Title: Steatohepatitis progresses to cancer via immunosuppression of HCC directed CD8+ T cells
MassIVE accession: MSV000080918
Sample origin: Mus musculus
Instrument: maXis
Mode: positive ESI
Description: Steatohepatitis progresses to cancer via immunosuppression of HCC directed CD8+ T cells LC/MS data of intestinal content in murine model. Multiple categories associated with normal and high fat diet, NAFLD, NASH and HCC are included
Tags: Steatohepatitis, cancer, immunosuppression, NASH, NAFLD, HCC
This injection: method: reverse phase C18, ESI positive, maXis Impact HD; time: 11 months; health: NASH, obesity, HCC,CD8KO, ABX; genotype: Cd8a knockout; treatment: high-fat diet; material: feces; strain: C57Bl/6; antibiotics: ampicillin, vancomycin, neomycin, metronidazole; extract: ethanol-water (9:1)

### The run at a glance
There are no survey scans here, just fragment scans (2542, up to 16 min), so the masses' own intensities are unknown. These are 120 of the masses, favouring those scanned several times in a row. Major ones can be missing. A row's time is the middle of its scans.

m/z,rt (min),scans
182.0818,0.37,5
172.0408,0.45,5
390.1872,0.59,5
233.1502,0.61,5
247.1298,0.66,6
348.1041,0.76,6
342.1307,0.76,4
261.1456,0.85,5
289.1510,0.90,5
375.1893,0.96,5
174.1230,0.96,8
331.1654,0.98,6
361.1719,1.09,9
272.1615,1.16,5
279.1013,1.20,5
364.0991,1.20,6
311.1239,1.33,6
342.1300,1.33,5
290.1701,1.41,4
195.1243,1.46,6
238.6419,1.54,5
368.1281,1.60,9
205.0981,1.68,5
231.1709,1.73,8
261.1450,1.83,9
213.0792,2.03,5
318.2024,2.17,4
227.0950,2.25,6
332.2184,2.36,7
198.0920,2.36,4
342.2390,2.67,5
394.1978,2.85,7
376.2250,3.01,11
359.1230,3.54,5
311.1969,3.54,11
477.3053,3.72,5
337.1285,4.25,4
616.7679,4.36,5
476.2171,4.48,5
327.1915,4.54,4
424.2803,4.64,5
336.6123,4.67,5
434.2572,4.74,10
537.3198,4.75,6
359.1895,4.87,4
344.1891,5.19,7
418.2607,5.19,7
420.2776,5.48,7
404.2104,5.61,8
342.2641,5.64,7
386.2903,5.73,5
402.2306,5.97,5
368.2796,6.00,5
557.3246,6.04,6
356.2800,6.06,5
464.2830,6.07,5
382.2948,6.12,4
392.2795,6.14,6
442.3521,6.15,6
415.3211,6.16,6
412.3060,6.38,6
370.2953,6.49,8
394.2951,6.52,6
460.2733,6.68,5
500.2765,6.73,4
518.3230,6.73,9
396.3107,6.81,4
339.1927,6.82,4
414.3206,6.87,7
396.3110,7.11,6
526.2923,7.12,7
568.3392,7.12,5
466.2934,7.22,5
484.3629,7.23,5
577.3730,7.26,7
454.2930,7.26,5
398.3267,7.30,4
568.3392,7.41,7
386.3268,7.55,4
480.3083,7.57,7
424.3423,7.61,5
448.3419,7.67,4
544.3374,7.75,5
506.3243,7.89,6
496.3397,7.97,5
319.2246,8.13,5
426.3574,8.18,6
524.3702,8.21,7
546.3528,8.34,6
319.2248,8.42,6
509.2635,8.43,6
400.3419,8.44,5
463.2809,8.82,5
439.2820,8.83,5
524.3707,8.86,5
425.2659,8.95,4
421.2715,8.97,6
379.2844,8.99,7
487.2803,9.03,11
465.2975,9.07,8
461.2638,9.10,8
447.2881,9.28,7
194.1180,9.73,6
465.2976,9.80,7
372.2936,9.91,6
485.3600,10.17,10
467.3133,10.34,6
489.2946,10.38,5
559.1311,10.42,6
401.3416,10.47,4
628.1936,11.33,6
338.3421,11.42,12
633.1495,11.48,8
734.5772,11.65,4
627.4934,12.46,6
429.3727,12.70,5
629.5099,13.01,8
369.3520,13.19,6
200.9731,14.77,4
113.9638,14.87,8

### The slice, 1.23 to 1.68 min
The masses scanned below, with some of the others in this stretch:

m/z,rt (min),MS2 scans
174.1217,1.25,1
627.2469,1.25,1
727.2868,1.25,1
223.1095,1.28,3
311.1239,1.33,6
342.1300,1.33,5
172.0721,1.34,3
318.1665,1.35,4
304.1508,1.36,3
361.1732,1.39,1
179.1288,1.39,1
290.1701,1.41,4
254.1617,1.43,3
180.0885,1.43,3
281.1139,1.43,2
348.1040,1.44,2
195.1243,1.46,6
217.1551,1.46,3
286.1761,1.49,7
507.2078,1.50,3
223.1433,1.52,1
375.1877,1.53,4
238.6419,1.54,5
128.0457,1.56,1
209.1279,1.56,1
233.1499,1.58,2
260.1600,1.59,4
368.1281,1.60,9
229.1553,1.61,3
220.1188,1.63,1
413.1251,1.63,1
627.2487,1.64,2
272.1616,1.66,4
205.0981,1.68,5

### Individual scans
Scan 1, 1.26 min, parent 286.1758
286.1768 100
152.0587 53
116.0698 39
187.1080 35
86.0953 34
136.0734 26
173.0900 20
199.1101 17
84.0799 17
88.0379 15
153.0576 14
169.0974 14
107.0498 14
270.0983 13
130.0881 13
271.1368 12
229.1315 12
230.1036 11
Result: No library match. No confident formula. Low-mass fragments fit 116.0698 C5H10NO2+, 88.0379 C3H6NO2+, 86.0953 C5H12N+, 84.0799 C5H10N+.

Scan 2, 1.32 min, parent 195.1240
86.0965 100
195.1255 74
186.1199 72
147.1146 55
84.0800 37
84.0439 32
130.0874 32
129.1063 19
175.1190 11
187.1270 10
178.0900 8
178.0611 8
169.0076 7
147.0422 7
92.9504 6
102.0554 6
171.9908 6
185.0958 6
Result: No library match. No confident formula. Precursor loses HF to 175.1190. Low-mass fragments fit 86.0965 C5H12N+, 84.0800 C5H10N+.

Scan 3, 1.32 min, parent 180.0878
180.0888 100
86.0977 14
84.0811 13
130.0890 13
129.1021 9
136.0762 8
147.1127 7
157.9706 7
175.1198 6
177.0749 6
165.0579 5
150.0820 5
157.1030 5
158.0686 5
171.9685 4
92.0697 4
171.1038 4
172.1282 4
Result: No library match. No confident formula.

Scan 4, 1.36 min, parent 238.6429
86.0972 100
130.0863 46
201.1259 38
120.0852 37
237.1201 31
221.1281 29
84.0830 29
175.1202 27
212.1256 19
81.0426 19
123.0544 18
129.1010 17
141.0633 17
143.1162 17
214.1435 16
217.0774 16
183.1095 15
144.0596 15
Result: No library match. No confident formula.

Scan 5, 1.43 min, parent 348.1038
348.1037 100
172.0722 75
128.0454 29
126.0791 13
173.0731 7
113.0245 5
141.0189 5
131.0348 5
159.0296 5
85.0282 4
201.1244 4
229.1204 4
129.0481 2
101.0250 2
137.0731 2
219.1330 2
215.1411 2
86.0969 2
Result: Tentatively Cc1ncc([N+](=O)[O-])n1CCOC1OC(C(=O)O)C(O)C(O)C1O or a related isomer (C12H17N3O9, [M+H]+). Likely class: Organooxygen compounds.

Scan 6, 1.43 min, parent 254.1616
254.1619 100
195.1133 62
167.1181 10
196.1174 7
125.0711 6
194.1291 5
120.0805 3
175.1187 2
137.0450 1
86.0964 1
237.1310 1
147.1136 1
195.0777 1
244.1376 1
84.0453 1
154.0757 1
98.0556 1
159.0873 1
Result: Fragments: 195.1133 C10H15N2O2+, 167.1181 C9H15N2O+. C11H20N5O2+; most likely C11H19N5O2 as [M+H]+. No structure assigned. Likely class: Carboxylic acids and derivatives.
Structure candidates for C11H19N5O2 [M+H]+, most likely first: 49% Verpacamide A, NC(N)=NCCCC1NC(=O)C2CCCN2C1=O | 51% none of these

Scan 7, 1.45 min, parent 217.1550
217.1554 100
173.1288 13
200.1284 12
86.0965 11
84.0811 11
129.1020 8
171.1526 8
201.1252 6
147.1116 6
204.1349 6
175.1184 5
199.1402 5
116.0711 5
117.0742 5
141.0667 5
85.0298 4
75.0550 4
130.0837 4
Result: Ion formula probably C10H21N2O3+. Likely class: Carboxylic acids and derivatives.

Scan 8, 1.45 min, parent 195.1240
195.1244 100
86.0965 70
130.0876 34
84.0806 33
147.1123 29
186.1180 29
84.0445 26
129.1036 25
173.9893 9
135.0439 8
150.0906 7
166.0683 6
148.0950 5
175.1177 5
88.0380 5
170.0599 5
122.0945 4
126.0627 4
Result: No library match. No confident formula. Low-mass fragments fit 130.0876 C6H12NO2+, 129.1036 C6H13N2O+, 86.0965 C5H12N+, 84.0806 C5H10N+.

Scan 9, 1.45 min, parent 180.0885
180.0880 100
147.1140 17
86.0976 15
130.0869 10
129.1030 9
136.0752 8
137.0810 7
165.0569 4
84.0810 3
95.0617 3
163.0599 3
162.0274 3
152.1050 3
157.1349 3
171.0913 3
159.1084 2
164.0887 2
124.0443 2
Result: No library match. No confident formula. Low-mass fragments fit 95.0617 C5H7N2+, 84.0810 C5H10N+.

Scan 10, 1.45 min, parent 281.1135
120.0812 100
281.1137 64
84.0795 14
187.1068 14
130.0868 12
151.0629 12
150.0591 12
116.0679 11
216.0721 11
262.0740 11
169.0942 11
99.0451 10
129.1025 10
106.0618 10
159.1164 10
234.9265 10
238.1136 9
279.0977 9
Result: Ion formula probably C13H17N2O5+. A better scan would help confirm this.
Structure candidates for C13H16N2O5 [M+H]+, most likely first: 25% H-phe-asp-oh, NC(Cc1ccccc1)C(=O)NC(CC(=O)O)C(=O)O | 7% Asp-Phe, NC(CC(=O)O)C(=O)NC(Cc1ccccc1)C(=O)O | 68% none of these

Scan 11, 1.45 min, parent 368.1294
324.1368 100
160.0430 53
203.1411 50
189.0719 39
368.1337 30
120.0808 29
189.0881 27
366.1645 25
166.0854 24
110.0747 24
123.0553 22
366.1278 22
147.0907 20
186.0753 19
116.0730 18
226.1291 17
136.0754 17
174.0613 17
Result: C16H22N3O5S+; most likely C16H21N3O5S as [M+H]+. No structure assigned. Likely class: Carboxylic acids and derivatives. A better scan would help confirm this.
Structure candidates for C16H21N3O5S [M+H]+, most likely first: 30% CC1(C)SC(C(NC(=O)C(N)c2ccccc2)C(=O)O)NC1C(=O)O | 7% CC(C)(S)C(NC=C(NC(=O)C(N)c1ccccc1)C(=O)O)C(=O)O | 3% CC1(C)SC(C(NC(=O)C(N)c2ccccc2)C2OO2)NC1C(=O)O | 60% none of these

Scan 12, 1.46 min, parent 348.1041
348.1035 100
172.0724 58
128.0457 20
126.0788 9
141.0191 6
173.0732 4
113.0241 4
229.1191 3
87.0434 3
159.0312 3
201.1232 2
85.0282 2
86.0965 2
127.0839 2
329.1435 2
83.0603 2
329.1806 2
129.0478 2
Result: Peaks explained: 172.0724 C6H10N3O3+, 141.0191 C6H5O4+, 128.0457 C4H6N3O2+, 113.0241 C5H5O3+. Tentatively Cc1ncc([N+](=O)[O-])n1CCOC1OC(C(=O)O)C(O)C(O)C1O or a related isomer (C12H17N3O9, [M+H]+). Likely class: Organooxygen compounds.

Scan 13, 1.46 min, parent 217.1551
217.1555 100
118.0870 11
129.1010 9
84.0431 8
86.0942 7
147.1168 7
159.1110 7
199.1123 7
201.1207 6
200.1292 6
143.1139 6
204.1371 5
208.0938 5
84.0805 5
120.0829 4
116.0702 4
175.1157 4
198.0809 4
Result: Ion formula probably C10H21N2O3+.

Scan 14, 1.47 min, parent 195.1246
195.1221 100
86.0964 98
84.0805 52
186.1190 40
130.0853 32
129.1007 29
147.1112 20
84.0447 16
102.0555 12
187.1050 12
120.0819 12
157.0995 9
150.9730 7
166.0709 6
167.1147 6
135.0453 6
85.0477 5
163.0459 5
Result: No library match. No confident formula. Low-mass fragments fit 86.0964 C5H12N+, 84.0805 C5H10N+, 84.0447 C4H6NO+.

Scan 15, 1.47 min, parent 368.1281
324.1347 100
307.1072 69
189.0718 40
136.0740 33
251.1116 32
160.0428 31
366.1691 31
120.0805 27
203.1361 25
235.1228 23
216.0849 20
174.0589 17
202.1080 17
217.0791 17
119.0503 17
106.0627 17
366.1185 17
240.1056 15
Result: C16H22N3O5S+; most likely C16H21N3O5S as [M+H]+. No structure assigned. Likely class: Carboxylic acids and derivatives. A better scan would help confirm this.
Structure candidates for C16H21N3O5S [M+H]+, most likely first: 30% CC1(C)SC(C(NC(=O)C(N)c2ccccc2)C(=O)O)NC1C(=O)O | 7% CC(C)(S)C(NC=C(NC(=O)C(N)c1ccccc1)C(=O)O)C(=O)O | 3% CC1(C)SC(C(NC(=O)C(N)c2ccccc2)C2OO2)NC1C(=O)O | 60% none of these

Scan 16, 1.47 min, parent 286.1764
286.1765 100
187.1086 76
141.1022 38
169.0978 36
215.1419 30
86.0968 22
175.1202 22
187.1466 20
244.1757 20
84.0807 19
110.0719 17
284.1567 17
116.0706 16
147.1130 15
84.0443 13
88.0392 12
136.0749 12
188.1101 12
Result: Tentatively Ala-Pro-Val, CC(N)C(=O)N1CCCC1C(=O)NC(C(=O)O)C(C)C or a related isomer (C13H23N3O4, [M+H]+). A better scan would help confirm this.

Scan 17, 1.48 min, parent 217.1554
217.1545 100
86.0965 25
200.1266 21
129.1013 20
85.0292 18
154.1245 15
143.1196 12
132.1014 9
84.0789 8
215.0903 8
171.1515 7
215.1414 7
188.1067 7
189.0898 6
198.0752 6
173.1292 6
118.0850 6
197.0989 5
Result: Peaks explained: 200.1266 C10H18NO3+, 129.1013 C6H13N2O+, 86.0965 C5H12N+, 85.0292 C4H5O2+. C10H21N2O3+; most likely C10H20N2O3 as [M+H]+. No structure assigned.

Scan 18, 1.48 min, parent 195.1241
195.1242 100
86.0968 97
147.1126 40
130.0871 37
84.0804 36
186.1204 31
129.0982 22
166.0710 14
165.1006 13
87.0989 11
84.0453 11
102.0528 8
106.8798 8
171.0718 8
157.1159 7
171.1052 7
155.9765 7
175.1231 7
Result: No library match. No confident formula. Low-mass fragments fit 86.0968 C5H12N+, 84.0804 C5H10N+, 84.0453 C4H6NO+.

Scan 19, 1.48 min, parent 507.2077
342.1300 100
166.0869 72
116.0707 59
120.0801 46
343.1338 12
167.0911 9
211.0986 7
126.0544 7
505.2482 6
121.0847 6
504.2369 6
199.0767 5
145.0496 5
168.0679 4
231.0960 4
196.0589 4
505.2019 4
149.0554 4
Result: C23H31N4O9+; most likely C23H30N4O9 as [M+H]+. No structure assigned.

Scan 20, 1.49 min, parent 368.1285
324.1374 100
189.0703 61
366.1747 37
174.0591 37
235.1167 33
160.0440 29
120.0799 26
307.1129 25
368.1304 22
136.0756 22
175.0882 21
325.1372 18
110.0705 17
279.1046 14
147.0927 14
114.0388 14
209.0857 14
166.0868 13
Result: C16H22N3O5S+; most likely C16H21N3O5S as [M+H]+. No structure assigned. Likely class: Carboxylic acids and derivatives. A better scan would help confirm this.
Structure candidates for C16H21N3O5S [M+H]+, most likely first: 30% CC1(C)SC(C(NC(=O)C(N)c2ccccc2)C(=O)O)NC1C(=O)O | 7% CC(C)(S)C(NC=C(NC(=O)C(N)c1ccccc1)C(=O)O)C(=O)O | 3% CC1(C)SC(C(NC(=O)C(N)c2ccccc2)C2OO2)NC1C(=O)O | 60% none of these

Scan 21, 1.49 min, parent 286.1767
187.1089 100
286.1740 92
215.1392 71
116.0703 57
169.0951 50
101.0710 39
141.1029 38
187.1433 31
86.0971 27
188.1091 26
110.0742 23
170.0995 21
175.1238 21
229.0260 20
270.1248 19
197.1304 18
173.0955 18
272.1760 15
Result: C13H24N3O4+; most likely C13H23N3O4 as [M+H]+. No structure assigned. A better scan would help confirm this.
Structure candidates for C13H23N3O4 [M+H]+, most likely first: 47% Ala-Pro-Val, CC(N)C(=O)N1CCCC1C(=O)NC(C(=O)O)C(C)C | 53% none of these

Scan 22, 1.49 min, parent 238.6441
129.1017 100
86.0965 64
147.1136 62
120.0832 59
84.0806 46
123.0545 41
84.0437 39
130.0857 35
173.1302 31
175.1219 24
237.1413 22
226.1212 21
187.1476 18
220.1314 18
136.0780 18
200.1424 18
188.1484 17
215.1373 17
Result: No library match. No confident formula.

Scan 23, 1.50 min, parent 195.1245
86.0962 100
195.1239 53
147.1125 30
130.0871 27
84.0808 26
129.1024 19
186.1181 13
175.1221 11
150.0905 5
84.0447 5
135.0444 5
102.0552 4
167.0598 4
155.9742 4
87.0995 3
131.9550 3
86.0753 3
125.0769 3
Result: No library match. No confident formula. Low-mass fragments fit 86.0962 C5H12N+, 84.0808 C5H10N+.

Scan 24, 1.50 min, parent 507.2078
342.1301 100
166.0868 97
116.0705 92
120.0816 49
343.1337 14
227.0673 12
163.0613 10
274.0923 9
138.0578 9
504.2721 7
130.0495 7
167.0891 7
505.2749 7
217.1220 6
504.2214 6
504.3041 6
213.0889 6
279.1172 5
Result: C23H31N4O9+; most likely C23H30N4O9 as [M+H]+. No structure assigned.

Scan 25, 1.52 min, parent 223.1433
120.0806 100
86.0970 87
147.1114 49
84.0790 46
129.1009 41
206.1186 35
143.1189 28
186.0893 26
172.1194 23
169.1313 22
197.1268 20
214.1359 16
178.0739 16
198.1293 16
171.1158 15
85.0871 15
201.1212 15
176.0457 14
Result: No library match. Formula candidates: C12H19N2O2+ 0.90. The first would be C12H18N2O2 as [M+H]+. Low-mass fragments fit 86.0970 C5H12N+, 84.0790 C5H10N+.

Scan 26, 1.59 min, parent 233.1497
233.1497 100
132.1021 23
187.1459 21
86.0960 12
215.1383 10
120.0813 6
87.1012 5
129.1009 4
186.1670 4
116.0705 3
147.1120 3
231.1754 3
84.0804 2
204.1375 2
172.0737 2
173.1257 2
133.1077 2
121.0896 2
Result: C10H21N2O4+; most likely C10H20N2O4 as [M+H]+. No structure assigned. Likely class: Carboxylic acids and derivatives.
Structure candidates for C10H20N2O4 [M+H]+, most likely first: 6% Threonylleucine, CC(C)CC(NC(=O)C(N)C(C)O)C(=O)O | 5% Thr-Ile, CCC(C)C(NC(=O)C(N)C(C)O)C(=O)O | 89% none of these

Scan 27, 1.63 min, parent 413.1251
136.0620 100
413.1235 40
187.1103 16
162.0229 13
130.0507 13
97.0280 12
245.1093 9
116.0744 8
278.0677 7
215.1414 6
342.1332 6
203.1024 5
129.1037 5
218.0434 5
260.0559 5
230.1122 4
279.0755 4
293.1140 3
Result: C15H21N6O6S+; most likely C15H20N6O6S as [M+H]+. No structure assigned. Likely class: 5'-deoxyribonucleosides. A better scan would help confirm this.
Structure candidates for C15H20N6O6S [M+H]+, most likely first: 17% CC(=O)NC(CSCC1OC(n2cnc3c(N)ncnc32)C(O)C1O)C(=O)O (in silico) | 83% none of these

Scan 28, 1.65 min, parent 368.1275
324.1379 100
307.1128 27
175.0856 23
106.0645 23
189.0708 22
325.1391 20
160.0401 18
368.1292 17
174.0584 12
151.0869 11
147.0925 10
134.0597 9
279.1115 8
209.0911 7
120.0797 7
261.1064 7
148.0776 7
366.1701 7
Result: C16H22N3O5S+; most likely C16H21N3O5S as [M+H]+. No structure assigned. Likely class: Carboxylic acids and derivatives.
Structure candidates for C16H21N3O5S [M+H]+, most likely first: 51% CC1(C)SC(C(NC(=O)C(N)c2ccccc2)C(=O)O)NC1C(=O)O | 49% none of these

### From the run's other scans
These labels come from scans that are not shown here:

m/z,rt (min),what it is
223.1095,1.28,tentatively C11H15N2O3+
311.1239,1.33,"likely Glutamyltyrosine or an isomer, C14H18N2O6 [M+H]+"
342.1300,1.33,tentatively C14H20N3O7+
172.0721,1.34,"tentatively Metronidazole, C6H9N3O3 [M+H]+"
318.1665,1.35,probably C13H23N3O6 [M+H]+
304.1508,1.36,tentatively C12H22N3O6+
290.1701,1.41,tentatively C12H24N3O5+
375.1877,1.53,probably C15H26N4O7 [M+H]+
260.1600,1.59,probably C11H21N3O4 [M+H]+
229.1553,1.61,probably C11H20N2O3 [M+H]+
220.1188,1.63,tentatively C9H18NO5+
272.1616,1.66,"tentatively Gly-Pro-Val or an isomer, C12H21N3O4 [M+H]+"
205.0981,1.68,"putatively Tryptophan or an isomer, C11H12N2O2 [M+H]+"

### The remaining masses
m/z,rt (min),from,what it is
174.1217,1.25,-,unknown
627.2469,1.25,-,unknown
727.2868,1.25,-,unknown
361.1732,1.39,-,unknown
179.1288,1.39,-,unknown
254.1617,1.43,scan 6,probably C11H19N5O2 [M+H]+
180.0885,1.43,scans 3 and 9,unknown
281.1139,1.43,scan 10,tentatively C13H17N2O5+
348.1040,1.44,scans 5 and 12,"tentatively Cc1ncc([N+](=O)[O-])n1CCOC1OC(C(=O)O)C(O)C(O)C1O or an isomer, C12H17N3O9 [M+H]+"
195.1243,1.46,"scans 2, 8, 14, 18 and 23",unknown
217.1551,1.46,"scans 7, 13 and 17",probably C10H20N2O3 [M+H]+
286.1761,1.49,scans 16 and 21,"tentatively Ala-Pro-Val or an isomer, C13H23N3O4 [M+H]+"
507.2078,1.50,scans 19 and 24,probably C23H30N4O9 [M+H]+
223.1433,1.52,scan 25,unknown
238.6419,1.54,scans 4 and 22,unknown
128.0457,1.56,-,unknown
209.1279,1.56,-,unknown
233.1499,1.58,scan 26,probably C10H20N2O4 [M+H]+
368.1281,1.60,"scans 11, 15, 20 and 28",probably C16H21N3O5S [M+H]+
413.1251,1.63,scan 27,probably C15H20N6O6S [M+H]+
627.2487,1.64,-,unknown